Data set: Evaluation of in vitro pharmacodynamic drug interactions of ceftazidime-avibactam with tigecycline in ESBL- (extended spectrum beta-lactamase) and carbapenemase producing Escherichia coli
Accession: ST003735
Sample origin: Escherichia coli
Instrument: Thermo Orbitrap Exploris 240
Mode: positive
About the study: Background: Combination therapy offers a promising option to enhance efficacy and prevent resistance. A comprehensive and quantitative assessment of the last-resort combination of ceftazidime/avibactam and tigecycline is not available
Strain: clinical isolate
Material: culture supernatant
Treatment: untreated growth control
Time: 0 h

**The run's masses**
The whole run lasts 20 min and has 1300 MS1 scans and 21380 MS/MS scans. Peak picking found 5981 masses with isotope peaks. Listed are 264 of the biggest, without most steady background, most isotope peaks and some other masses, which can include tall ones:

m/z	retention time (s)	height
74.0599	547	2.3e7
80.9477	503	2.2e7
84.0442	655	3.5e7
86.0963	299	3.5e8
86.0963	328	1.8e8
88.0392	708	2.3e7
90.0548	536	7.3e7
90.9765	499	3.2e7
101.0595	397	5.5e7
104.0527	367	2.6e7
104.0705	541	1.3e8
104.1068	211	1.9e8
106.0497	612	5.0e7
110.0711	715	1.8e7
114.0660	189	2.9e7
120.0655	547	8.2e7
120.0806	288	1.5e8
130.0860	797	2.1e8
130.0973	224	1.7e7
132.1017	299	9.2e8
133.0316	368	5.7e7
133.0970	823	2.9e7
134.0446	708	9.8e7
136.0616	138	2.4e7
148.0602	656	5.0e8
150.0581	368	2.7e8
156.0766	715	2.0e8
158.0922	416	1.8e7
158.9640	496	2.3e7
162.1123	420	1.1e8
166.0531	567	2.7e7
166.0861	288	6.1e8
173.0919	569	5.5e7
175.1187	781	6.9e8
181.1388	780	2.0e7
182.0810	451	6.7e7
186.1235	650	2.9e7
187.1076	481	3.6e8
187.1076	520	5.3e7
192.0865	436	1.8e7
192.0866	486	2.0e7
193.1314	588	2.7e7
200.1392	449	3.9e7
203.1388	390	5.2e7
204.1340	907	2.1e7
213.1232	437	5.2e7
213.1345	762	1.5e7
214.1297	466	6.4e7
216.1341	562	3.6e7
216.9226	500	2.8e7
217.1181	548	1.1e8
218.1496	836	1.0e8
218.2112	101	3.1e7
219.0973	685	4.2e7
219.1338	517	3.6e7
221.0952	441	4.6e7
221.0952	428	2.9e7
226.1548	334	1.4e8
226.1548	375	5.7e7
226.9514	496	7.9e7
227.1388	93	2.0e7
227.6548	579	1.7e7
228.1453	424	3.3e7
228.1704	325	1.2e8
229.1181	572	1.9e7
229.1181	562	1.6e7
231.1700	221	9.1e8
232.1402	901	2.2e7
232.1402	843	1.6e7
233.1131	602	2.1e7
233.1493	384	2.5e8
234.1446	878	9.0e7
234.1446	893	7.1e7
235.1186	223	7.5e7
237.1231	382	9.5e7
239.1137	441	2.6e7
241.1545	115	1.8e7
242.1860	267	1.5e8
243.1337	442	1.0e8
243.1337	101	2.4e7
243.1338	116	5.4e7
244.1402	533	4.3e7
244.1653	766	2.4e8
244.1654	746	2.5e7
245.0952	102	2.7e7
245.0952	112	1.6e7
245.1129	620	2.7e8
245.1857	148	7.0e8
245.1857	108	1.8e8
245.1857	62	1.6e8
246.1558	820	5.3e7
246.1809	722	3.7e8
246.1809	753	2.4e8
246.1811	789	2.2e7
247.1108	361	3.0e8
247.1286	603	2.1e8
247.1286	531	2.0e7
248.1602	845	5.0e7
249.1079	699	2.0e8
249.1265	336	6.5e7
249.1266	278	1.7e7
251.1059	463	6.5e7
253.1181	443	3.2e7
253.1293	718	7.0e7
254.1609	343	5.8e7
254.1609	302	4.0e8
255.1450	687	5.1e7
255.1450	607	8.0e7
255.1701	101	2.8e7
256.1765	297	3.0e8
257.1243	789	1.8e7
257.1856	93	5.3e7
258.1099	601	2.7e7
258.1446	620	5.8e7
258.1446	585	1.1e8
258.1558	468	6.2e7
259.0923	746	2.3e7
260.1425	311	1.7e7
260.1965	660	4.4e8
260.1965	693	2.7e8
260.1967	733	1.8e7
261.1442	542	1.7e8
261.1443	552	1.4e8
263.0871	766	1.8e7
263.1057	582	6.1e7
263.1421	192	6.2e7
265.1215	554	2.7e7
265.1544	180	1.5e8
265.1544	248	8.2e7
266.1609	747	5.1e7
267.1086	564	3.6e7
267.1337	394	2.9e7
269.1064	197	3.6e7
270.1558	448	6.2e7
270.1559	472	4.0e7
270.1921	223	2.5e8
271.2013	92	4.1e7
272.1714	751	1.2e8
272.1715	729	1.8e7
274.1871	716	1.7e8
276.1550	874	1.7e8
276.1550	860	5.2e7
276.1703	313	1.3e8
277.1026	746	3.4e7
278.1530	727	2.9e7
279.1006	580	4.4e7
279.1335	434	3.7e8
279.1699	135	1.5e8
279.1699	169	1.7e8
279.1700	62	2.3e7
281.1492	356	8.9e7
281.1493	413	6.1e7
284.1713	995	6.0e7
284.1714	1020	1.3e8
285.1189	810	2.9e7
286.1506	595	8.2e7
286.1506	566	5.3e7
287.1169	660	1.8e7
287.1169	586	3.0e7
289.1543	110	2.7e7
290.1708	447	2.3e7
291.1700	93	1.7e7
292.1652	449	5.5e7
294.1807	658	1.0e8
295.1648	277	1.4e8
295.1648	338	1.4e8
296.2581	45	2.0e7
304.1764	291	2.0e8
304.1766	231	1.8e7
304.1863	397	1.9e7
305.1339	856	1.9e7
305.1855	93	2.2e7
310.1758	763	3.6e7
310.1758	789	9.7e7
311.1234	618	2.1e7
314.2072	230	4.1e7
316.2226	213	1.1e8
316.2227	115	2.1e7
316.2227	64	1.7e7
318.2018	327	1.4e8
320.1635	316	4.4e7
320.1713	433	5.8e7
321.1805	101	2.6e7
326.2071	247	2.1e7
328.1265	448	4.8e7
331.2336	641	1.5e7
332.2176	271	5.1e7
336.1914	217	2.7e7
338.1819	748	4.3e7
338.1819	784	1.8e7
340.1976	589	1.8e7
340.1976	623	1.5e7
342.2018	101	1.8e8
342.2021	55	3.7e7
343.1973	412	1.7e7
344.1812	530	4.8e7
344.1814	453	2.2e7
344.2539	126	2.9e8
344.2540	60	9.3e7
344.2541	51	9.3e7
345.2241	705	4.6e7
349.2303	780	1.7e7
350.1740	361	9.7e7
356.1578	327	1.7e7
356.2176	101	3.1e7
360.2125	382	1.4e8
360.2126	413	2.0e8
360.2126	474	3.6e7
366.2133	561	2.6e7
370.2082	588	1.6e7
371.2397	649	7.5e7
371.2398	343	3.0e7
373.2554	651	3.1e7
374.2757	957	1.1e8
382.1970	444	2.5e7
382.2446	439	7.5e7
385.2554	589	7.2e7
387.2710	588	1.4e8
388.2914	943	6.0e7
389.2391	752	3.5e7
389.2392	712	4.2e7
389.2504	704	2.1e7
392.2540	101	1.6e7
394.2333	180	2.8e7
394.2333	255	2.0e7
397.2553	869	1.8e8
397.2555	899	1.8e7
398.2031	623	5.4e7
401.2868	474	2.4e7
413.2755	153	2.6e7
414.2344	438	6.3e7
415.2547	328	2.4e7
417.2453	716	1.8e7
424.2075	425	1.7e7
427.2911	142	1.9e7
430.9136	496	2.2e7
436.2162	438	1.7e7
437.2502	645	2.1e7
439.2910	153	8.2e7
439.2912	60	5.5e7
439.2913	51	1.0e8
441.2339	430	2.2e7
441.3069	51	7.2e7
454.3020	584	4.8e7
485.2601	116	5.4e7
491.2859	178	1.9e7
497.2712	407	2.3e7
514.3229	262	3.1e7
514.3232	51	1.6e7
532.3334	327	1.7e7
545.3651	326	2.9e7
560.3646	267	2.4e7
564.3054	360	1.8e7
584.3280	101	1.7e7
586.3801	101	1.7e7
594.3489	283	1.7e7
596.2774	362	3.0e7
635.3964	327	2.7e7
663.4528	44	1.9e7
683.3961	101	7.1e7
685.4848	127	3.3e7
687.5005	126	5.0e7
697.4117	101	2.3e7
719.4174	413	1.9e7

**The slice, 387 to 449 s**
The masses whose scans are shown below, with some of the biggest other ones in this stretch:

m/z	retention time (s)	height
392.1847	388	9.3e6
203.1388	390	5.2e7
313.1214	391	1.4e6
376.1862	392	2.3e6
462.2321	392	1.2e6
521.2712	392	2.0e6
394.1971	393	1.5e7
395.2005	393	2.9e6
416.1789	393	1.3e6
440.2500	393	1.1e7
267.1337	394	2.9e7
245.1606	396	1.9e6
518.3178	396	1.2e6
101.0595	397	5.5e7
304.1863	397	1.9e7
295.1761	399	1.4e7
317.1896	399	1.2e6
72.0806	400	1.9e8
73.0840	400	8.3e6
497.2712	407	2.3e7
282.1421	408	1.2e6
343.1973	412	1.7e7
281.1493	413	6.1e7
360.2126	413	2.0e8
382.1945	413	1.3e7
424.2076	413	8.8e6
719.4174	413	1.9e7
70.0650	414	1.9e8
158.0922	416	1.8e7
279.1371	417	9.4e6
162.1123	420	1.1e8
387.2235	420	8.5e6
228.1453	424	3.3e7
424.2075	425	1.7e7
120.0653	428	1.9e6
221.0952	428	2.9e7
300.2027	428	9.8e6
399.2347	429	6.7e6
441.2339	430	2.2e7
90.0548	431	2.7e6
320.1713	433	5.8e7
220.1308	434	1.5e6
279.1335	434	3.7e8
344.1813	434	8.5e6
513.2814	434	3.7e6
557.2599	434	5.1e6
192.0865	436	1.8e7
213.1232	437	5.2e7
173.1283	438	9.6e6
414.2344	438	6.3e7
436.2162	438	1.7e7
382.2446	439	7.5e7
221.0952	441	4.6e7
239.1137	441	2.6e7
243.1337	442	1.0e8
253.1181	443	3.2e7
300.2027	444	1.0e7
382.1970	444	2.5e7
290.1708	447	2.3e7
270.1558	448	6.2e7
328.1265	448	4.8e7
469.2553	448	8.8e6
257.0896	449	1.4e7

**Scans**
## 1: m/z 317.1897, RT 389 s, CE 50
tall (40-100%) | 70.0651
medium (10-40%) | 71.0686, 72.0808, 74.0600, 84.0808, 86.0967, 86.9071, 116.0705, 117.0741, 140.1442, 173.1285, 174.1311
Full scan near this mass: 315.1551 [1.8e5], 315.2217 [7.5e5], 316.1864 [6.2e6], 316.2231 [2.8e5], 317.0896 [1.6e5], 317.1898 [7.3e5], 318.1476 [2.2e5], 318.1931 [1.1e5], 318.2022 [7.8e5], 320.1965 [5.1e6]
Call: Likely formula C14H25N3O5 ([M+H]+, ion C14H26N3O5+). What was isolated is the M+1 isotope of that ion. Confidence 0.73.

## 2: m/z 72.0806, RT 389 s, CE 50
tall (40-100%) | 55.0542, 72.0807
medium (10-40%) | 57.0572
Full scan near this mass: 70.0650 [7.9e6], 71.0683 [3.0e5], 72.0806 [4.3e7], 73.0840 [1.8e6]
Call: Ion formula C4H10N+; adduct and structure open. Possibly formed in the source. Confidence 1.00.
Fragment ions: 55.0542: C4H7+; 72.0807: C4H10N+ (precursor)

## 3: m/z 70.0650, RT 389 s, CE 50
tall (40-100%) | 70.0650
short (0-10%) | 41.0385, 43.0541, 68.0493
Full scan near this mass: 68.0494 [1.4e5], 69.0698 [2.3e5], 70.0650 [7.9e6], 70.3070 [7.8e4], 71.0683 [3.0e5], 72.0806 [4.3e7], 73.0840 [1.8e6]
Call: Ion formula C4H8N+; adduct and structure open. Confidence 0.99.
Fragment ions: 41.0385: C3H5+; 43.0541: C3H7+; 70.0650: C4H8N+ (precursor)

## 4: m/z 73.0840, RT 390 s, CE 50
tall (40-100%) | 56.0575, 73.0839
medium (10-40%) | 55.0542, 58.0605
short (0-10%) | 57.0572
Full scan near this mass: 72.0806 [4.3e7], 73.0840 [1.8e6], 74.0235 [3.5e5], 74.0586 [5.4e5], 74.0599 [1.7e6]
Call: Ion formula C4H10N+; adduct and structure open. What was isolated is the M+1 isotope of that ion.

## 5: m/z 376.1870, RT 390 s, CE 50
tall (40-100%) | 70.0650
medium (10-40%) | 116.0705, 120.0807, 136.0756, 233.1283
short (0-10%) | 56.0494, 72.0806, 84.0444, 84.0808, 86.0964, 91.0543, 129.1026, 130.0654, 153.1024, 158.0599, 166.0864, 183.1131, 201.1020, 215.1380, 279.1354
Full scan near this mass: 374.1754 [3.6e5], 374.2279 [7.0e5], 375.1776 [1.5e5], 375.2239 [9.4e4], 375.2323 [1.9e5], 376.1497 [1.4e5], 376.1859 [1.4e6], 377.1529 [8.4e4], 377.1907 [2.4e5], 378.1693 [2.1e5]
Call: Tentatively Pro-Tyr-Pro, O=C(NC(Cc1ccc(O)cc1)C(=O)N1CCCC1C(=O)O)C1CCCN1 or a related isomer (C19H25N3O5, [M+H]+). Confidence 0.51.
Possible structures for C19H25N3O5 [M+H]+ (probability): Pro-Tyr-Pro, O=C(NC(Cc1ccc(O)cc1)C(=O)N1CCCC1C(=O)O)C1CCCN1: 24%; other: 76%
Fragment ions: 70.0650: C4H8N+; 72.0806: C4H10N+; 84.0444: C4H6NO+; 116.0705: C5H10NO2+; 120.0807: C8H10N+; 136.0756: C8H10NO+; 158.0599: C10H8NO+; 201.1020: C12H13N2O+; 233.1283: C13H17N2O2+

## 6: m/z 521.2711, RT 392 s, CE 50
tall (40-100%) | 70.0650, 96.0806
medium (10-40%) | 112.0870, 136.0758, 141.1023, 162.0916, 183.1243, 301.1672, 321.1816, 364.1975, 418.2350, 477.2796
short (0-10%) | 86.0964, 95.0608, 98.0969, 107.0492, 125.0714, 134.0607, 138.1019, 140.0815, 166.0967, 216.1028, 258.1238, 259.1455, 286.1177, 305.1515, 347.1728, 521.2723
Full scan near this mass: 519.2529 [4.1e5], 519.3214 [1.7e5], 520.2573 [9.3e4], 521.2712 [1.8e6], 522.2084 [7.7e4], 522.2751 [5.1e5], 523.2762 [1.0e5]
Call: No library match. No formula scored well. Small ions: 141.1023 C7H13N2O+, 140.0815 C6H10N3O+, 136.0758 C8H10NO+, 112.0870 C5H10N3+, 107.0492 C7H7O+, 96.0806 C6H10N+, 95.0608 C5H7N2+, 86.0964 C5H12N+, 70.0650 C4H8N+.

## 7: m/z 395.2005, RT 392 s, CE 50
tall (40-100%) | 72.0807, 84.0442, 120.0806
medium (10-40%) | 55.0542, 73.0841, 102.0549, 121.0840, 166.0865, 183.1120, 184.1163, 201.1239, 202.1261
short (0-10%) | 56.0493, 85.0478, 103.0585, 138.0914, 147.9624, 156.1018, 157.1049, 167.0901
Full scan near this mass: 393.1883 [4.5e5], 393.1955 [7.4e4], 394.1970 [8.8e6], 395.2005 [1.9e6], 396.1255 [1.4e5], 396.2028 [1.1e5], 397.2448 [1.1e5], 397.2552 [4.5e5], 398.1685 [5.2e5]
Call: [M+H]+ of C19H27N3O6; probably Glu-Val-Phe, CC(C)C(NC(=O)C(N)CCC(=O)O)C(=O)NC(Cc1ccccc1)C(=O)O or a near isomer. Confidence 0.80. Likely class: Polypeptides. What was isolated is the M+1 isotope of that ion.

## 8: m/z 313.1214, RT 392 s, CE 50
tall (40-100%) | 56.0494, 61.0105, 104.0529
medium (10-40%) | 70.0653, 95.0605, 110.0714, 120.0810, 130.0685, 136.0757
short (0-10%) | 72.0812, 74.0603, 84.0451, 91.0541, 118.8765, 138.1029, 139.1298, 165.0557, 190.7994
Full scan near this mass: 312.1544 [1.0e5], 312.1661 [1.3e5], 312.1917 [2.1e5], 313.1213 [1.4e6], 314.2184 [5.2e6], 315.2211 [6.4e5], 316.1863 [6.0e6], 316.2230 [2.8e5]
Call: [M+H]+ of C14H20N2O4S; probably Methionyl-tyrosine, CSCCC(N)C(=O)NC(Cc1ccc(O)cc1)C(=O)O or a near isomer. Confidence 0.74. Likely class: Carboxylic acids and derivatives.
Fragment ions: 56.0494: C3H6N+; 61.0105: C2H5S+; 70.0653: C4H8N+; 72.0812: C4H10N+; 74.0603: C3H8NO+; 84.0451: C4H6NO+; 91.0541: C7H7+; 95.0605: C5H7N2+; 104.0529: C4H10NS+; 120.0810: C8H10N+; 130.0685: C6H12NS+; 136.0757: C8H10NO+

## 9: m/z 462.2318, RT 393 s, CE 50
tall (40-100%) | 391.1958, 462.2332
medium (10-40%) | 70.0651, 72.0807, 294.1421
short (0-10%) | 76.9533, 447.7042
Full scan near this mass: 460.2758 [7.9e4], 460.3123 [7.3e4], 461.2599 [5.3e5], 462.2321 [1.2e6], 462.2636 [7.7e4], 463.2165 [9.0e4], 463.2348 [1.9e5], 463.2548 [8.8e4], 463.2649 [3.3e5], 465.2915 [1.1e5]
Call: Likely formula C20H33N5O6 ([M+Na]+, ion C20H33N5NaO6+). Confidence 0.79. Likely class: Polypeptides.
Fragment ions: 70.0651: C4H8N+; 72.0807: C4H10N+; 294.1421: C12H21N3NaO4+; 391.1958: C17H28N4NaO5+; 462.2332: C20H33N5NaO6+ (precursor)

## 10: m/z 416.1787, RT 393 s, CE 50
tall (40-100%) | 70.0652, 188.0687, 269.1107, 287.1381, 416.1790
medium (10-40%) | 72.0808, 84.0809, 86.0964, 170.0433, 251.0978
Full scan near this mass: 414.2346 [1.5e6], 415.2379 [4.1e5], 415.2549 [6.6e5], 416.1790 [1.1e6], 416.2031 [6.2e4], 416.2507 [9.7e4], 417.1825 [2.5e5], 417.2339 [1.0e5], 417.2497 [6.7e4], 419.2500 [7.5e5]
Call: [M+Na]+ of C19H27N3O6; probably Glu-Val-Phe, CC(C)C(NC(=O)C(N)CCC(=O)O)C(=O)NC(Cc1ccccc1)C(=O)O or a near isomer. Confidence 0.79.
Fragment ions: 70.0652: C4H8N+; 72.0808: C4H10N+; 84.0809: C5H10N+; 86.0964: C5H12N+; 188.0687: C9H11NNaO2+; 269.1107: C10H18N2NaO5+; 287.1381: C16H19N2O3+; 416.1790: C19H27N3NaO6+ (precursor)

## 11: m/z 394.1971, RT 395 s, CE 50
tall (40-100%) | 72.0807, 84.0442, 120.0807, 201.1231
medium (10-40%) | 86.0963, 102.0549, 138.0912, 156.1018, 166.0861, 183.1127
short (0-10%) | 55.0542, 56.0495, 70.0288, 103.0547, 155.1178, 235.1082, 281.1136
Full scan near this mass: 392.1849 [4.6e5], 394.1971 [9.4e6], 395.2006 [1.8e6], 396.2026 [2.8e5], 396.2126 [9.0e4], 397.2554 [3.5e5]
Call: Elutes with scan 10, and together they fit one molecule, C19H27N3O6, as [M+Na]+ there and [M+H]+ here. Glu-Val-Phe, C19H27N3O6, [M+H]+, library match (level 2). SMILES CC(C)C(NC(=O)C(N)CCC(=O)O)C(=O)NC(Cc1ccccc1)C(=O)O.
Fragment ions: 55.0542: C4H7+; 72.0807: C4H10N+ valine immonium; 84.0442: C4H6NO+; 102.0549: C4H8NO2+; 120.0807: C8H10N+ phenylalanine immonium; 138.0912: C8H12NO+; 155.1178: C8H15N2O+; 156.1018: C8H14NO2+; 166.0861: C9H12NO2+; 183.1127: C9H15N2O2+; 201.1231: C9H17N2O3+

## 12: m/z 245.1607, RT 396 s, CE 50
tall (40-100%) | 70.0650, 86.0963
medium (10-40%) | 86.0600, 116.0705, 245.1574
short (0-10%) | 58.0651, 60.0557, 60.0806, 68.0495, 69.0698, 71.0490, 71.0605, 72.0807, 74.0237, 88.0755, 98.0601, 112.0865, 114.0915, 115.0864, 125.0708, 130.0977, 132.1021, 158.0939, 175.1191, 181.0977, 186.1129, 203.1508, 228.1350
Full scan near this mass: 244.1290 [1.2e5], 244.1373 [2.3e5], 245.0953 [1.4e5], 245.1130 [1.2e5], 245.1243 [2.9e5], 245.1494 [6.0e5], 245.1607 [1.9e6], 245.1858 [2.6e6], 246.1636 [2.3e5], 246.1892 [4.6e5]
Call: Likely formula C10H20N4O3 ([M+H]+, ion C10H21N4O3+). Confidence 0.95.
Fragment ions: 69.0698: C5H9+; 70.0650: C4H8N+; 71.0490: C4H7O+; 72.0807: C4H10N+; 86.0600: C4H8NO+; 86.0963: C5H12N+; 112.0865: C5H10N3+; 115.0864: C5H11N2O+; 116.0705: C5H10NO2+; 175.1191: C6H15N4O2+; 186.1129: C9H16NO3+

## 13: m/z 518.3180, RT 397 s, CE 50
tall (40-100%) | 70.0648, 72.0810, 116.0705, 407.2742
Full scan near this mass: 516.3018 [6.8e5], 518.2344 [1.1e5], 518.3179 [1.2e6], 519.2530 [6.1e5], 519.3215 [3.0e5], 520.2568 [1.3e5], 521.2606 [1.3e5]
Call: Best ion formula, uncertain: C23H44N5O8+. Confidence 0.68.
Fragment ions: 70.0648: C4H8N+; 72.0810: C4H10N+; 116.0705: C5H10NO2+; 407.2742: C19H39N2O7+

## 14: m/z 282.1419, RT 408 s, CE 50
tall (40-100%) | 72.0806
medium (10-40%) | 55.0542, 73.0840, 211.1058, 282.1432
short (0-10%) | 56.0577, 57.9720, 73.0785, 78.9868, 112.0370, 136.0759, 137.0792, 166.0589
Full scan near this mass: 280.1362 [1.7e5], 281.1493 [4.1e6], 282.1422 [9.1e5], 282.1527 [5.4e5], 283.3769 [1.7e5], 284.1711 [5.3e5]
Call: Likely formula C11H21N3O4 ([M+Na]+, ion C11H21N3NaO4+). Another ion of the same compound would help confirm this. Confidence 0.93.
Fragment ions: 55.0542: C4H7+; 72.0806: C4H10N+; 112.0370: C3H7NNaO2+; 136.0759: C8H10NO+; 166.0589: C5H9N3NaO2+; 211.1058: C8H16N2NaO3+; 282.1432: C11H21N3NaO4+ (precursor)

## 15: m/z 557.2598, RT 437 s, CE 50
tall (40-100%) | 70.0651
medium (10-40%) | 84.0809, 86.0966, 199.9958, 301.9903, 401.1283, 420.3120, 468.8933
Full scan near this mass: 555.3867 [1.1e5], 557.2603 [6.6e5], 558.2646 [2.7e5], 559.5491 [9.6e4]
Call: Best ion formula, uncertain: C28H37N4O8+. This scan alone may not settle the call. Confidence 0.81.
Fragment ions: 70.0651: C4H8N+; 84.0809: C5H10N+; 86.0966: C5H12N+; 199.9958: C7H4O7+•

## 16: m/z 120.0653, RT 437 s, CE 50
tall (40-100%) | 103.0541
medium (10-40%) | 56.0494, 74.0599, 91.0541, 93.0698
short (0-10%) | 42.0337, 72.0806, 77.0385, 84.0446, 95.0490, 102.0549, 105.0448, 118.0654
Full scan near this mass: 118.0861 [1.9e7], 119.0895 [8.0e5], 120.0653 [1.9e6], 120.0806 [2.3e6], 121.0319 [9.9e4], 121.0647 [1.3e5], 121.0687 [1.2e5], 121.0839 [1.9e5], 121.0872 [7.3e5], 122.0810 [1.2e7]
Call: Ion formula C4H10NO3+; adduct and structure open. The spectrum may be mixed.

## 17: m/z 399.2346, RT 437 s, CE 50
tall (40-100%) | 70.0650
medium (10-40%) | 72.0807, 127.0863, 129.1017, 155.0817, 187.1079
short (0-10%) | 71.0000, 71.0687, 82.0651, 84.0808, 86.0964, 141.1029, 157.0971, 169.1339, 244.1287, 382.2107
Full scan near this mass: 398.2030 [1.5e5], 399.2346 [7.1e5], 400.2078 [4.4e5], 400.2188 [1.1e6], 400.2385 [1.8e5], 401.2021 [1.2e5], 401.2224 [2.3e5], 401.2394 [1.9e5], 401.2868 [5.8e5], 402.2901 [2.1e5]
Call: Best ion formula, uncertain: C17H31N6O5+. Confidence 0.51.
Fragment ions: 70.0650: C4H8N+; 72.0807: C4H10N+; 84.0808: C5H10N+; 86.0964: C5H12N+; 127.0863: C6H11N2O+; 129.1017: C6H13N2O+; 155.0817: C7H11N2O2+; 157.0971: C7H13N2O2+; 169.1339: C9H17N2O+; 187.1079: C8H15N2O3+; 244.1287: C10H18N3O4+

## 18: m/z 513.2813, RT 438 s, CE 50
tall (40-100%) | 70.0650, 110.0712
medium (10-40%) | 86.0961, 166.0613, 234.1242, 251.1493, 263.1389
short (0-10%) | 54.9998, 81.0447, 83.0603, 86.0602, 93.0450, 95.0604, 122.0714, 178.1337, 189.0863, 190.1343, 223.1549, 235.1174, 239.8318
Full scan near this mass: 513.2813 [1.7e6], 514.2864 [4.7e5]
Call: Tentatively Angiotensin I/II (5-8), CCC(C)C(N)C(=O)NC(Cc1cnc[nH]1)C(=O)N1CCCC1C(=O)NC(Cc1ccccc1)C(=O)O or a related isomer (C26H36N6O5, [M+H]+). Confidence 0.55. Likely class: Polypeptides.
Fragment ions: 70.0650: C4H8N+; 81.0447: C4H5N2+; 83.0603: C4H7N2+; 86.0961: C5H12N+; 95.0604: C5H7N2+; 110.0712: C5H8N3+; 122.0714: C6H8N3+; 166.0613: C7H8N3O2+; 178.1337: C10H16N3+; 190.1343: C11H16N3+; 223.1549: C11H19N4O+; 234.1242: C12H16N3O2+; 251.1493: C12H19N4O2+; 263.1389: C14H19N2O3+

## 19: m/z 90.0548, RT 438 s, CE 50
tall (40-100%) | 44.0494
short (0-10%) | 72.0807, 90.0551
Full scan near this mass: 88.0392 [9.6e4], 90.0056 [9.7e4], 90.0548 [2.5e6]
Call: Likely formula C3H7NO2 ([M+H]+, ion C3H8NO2+). Confidence 0.84.
Possible structures for C3H7NO2 [M+H]+ (probability): Sarcosine, CNCC(=O)O: 37%; other: 63%
Fragment ions: 44.0494: C2H6N+; 90.0551: C3H8NO2+ (precursor)

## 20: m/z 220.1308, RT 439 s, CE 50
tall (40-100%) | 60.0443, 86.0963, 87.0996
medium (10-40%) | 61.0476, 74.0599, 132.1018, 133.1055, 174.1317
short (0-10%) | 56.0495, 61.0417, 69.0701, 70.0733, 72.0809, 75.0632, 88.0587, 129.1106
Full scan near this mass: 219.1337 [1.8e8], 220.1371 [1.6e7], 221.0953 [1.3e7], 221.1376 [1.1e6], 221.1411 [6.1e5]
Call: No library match. No formula scored well. Small ions: 132.1018 C6H14NO2+, 86.0963 C5H12N+, 74.0599 C3H8NO+, 60.0443 C2H6NO+. The spectrum may be mixed.

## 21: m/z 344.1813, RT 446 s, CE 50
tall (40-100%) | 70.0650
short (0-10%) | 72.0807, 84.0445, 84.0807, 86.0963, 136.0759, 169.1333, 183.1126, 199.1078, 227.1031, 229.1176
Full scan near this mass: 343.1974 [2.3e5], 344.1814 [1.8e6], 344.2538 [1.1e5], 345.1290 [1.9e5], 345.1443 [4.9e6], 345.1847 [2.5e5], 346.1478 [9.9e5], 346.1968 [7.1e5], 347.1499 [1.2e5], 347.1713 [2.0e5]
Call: Tentatively Pro-Glu-Val, CC(C)C(NC(=O)C(CCC(=O)O)NC(=O)C1CCCN1)C(=O)O or a related isomer (C15H25N3O6, [M+H]+). Confidence 0.59. Likely class: Carboxylic acids and derivatives.
Fragment ions: 70.0650: C4H8N+; 72.0807: C4H10N+; 86.0963: C5H12N+; 199.1078: C9H15N2O3+; 229.1176: C10H17N2O4+

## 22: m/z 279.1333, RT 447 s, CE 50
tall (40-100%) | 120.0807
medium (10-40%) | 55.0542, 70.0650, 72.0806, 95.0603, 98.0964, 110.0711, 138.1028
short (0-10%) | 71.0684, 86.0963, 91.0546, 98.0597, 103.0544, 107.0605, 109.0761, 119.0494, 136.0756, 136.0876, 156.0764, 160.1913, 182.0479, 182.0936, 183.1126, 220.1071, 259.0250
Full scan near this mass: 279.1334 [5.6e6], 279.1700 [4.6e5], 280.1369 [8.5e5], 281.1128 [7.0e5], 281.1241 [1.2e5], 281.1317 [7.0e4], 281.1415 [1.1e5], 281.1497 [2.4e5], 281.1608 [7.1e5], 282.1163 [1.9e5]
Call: Best ion formula, uncertain: C14H19N2O4+. Confidence 0.80. Likely class: Carboxylic acids and derivatives. This scan alone may not settle the call.
Possible structures for C14H18N2O4 [M+H]+ (probability): prolyltyrosine, O=C(O)C(Cc1ccc(O)cc1)NC(=O)C1CCCN1: 32%; other: 68%
Fragment ions: 55.0542: C4H7+; 70.0650: C4H8N+; 72.0806: C4H10N+; 95.0603: C5H7N2+; 98.0597: C5H8NO+; 98.0964: C6H12N+; 103.0544: C8H7+; 120.0807: C8H10N+; 136.0756: C8H10NO+

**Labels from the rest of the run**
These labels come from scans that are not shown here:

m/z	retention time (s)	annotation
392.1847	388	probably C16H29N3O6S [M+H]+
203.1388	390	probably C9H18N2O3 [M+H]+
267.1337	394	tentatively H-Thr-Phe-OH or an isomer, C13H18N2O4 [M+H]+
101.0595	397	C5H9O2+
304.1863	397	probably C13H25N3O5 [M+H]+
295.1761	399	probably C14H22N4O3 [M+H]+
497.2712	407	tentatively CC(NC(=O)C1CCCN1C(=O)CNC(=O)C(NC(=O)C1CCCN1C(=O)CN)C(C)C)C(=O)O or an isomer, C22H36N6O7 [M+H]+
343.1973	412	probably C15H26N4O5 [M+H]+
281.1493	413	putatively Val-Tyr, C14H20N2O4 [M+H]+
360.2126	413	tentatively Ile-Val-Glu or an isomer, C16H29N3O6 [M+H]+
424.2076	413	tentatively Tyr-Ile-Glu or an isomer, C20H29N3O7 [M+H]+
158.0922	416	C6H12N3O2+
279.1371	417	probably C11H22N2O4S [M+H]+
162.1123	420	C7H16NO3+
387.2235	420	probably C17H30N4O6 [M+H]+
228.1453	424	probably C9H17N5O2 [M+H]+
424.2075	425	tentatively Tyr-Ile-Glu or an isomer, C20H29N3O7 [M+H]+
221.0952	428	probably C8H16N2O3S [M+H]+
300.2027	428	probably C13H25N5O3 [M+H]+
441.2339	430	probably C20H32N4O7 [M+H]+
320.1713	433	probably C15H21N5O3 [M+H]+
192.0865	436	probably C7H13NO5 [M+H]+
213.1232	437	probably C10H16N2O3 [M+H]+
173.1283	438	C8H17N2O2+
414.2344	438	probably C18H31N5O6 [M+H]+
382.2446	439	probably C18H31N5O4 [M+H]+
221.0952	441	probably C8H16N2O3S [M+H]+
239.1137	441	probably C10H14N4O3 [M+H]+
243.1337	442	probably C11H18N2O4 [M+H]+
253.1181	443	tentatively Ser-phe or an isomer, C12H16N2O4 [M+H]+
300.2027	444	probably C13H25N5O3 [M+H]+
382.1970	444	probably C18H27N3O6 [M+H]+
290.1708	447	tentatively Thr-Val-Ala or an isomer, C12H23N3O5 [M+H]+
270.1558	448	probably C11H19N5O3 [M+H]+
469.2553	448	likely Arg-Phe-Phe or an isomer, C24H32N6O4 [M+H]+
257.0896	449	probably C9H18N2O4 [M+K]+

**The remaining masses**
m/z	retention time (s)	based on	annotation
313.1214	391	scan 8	likely Methionyl-tyrosine or an isomer, C14H20N2O4S [M+H]+
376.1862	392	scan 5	tentatively Pro-Tyr-Pro or an isomer, C19H25N3O5 [M+H]+
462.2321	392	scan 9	probably C20H33N5O6 [M+Na]+
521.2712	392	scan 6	not assigned
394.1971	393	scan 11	putatively Glu-Val-Phe, C19H27N3O6 [M+H]+
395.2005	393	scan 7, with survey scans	probably an isotope peak of 394.1971
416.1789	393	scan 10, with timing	probably [M+Na]+ of the molecule that gives 394.1971 (putatively Glu-Val-Phe)
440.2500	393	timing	probably [M+H]+ of the molecule that gives 462.2321 (C20H33N5O6)
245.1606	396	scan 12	probably C10H20N4O3 [M+H]+
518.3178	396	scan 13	tentatively C23H44N5O8+
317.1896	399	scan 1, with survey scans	probably an isotope peak of 316.1863
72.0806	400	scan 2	C4H10N+
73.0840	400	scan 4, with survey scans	probably an isotope peak of 72.0806
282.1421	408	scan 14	probably C11H21N3O4 [M+Na]+
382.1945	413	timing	probably [M+Na]+ of the molecule that gives 360.2126 (tentatively Ile-Val-Glu or an isomer)
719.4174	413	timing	probably [2M+H]+ of the molecule that gives 360.2126 (tentatively Ile-Val-Glu or an isomer)
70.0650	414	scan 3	C4H8N+
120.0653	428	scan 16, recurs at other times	probably C4H10NO3+ (the spectrum may be mixed) (perhaps background, or a peak's tail)
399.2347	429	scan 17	tentatively C17H31N6O5+
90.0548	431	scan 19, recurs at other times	probably C3H7NO2 [M+H]+ (perhaps background, or a peak's tail)
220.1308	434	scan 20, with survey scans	probably an isotope peak of 219.1337
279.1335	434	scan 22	tentatively C14H19N2O4+
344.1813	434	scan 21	tentatively Pro-Glu-Val or an isomer, C15H25N3O6 [M+H]+
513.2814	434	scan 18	tentatively Angiotensin I/II (5-8) or an isomer, C26H36N6O5 [M+H]+
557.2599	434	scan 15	tentatively C28H37N4O8+
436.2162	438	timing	probably [M+Na]+ of the molecule that gives 414.2344 (C18H31N5O6)
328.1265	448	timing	probably [M+K]+ of the molecule that gives 290.1708 (tentatively Thr-Val-Ala or an isomer)

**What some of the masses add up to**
- At 392 s, 2 masses probably come from one molecule, C20H33N5O6: 462.2321 [M+Na]+ and 440.2500 [M+H]+.
- At 393 s, 2 masses probably come from one molecule, putatively Glu-Val-Phe (C19H27N3O6): 394.1971 [M+H]+ and 416.1789 [M+Na]+.
- At 413 s, 3 masses probably come from one molecule, tentatively Ile-Val-Glu or an isomer (C16H29N3O6): 360.2126 [M+H]+, 382.1945 [M+Na]+ and 719.4174 [2M+H]+.
- At 438 s, 2 masses probably come from one molecule, C18H31N5O6: 414.2344 [M+H]+ and 436.2162 [M+Na]+.
- At 447 s, 2 masses probably come from one molecule, tentatively Thr-Val-Ala or an isomer (C12H23N3O5): 290.1708 [M+H]+ and 328.1265 [M+K]+.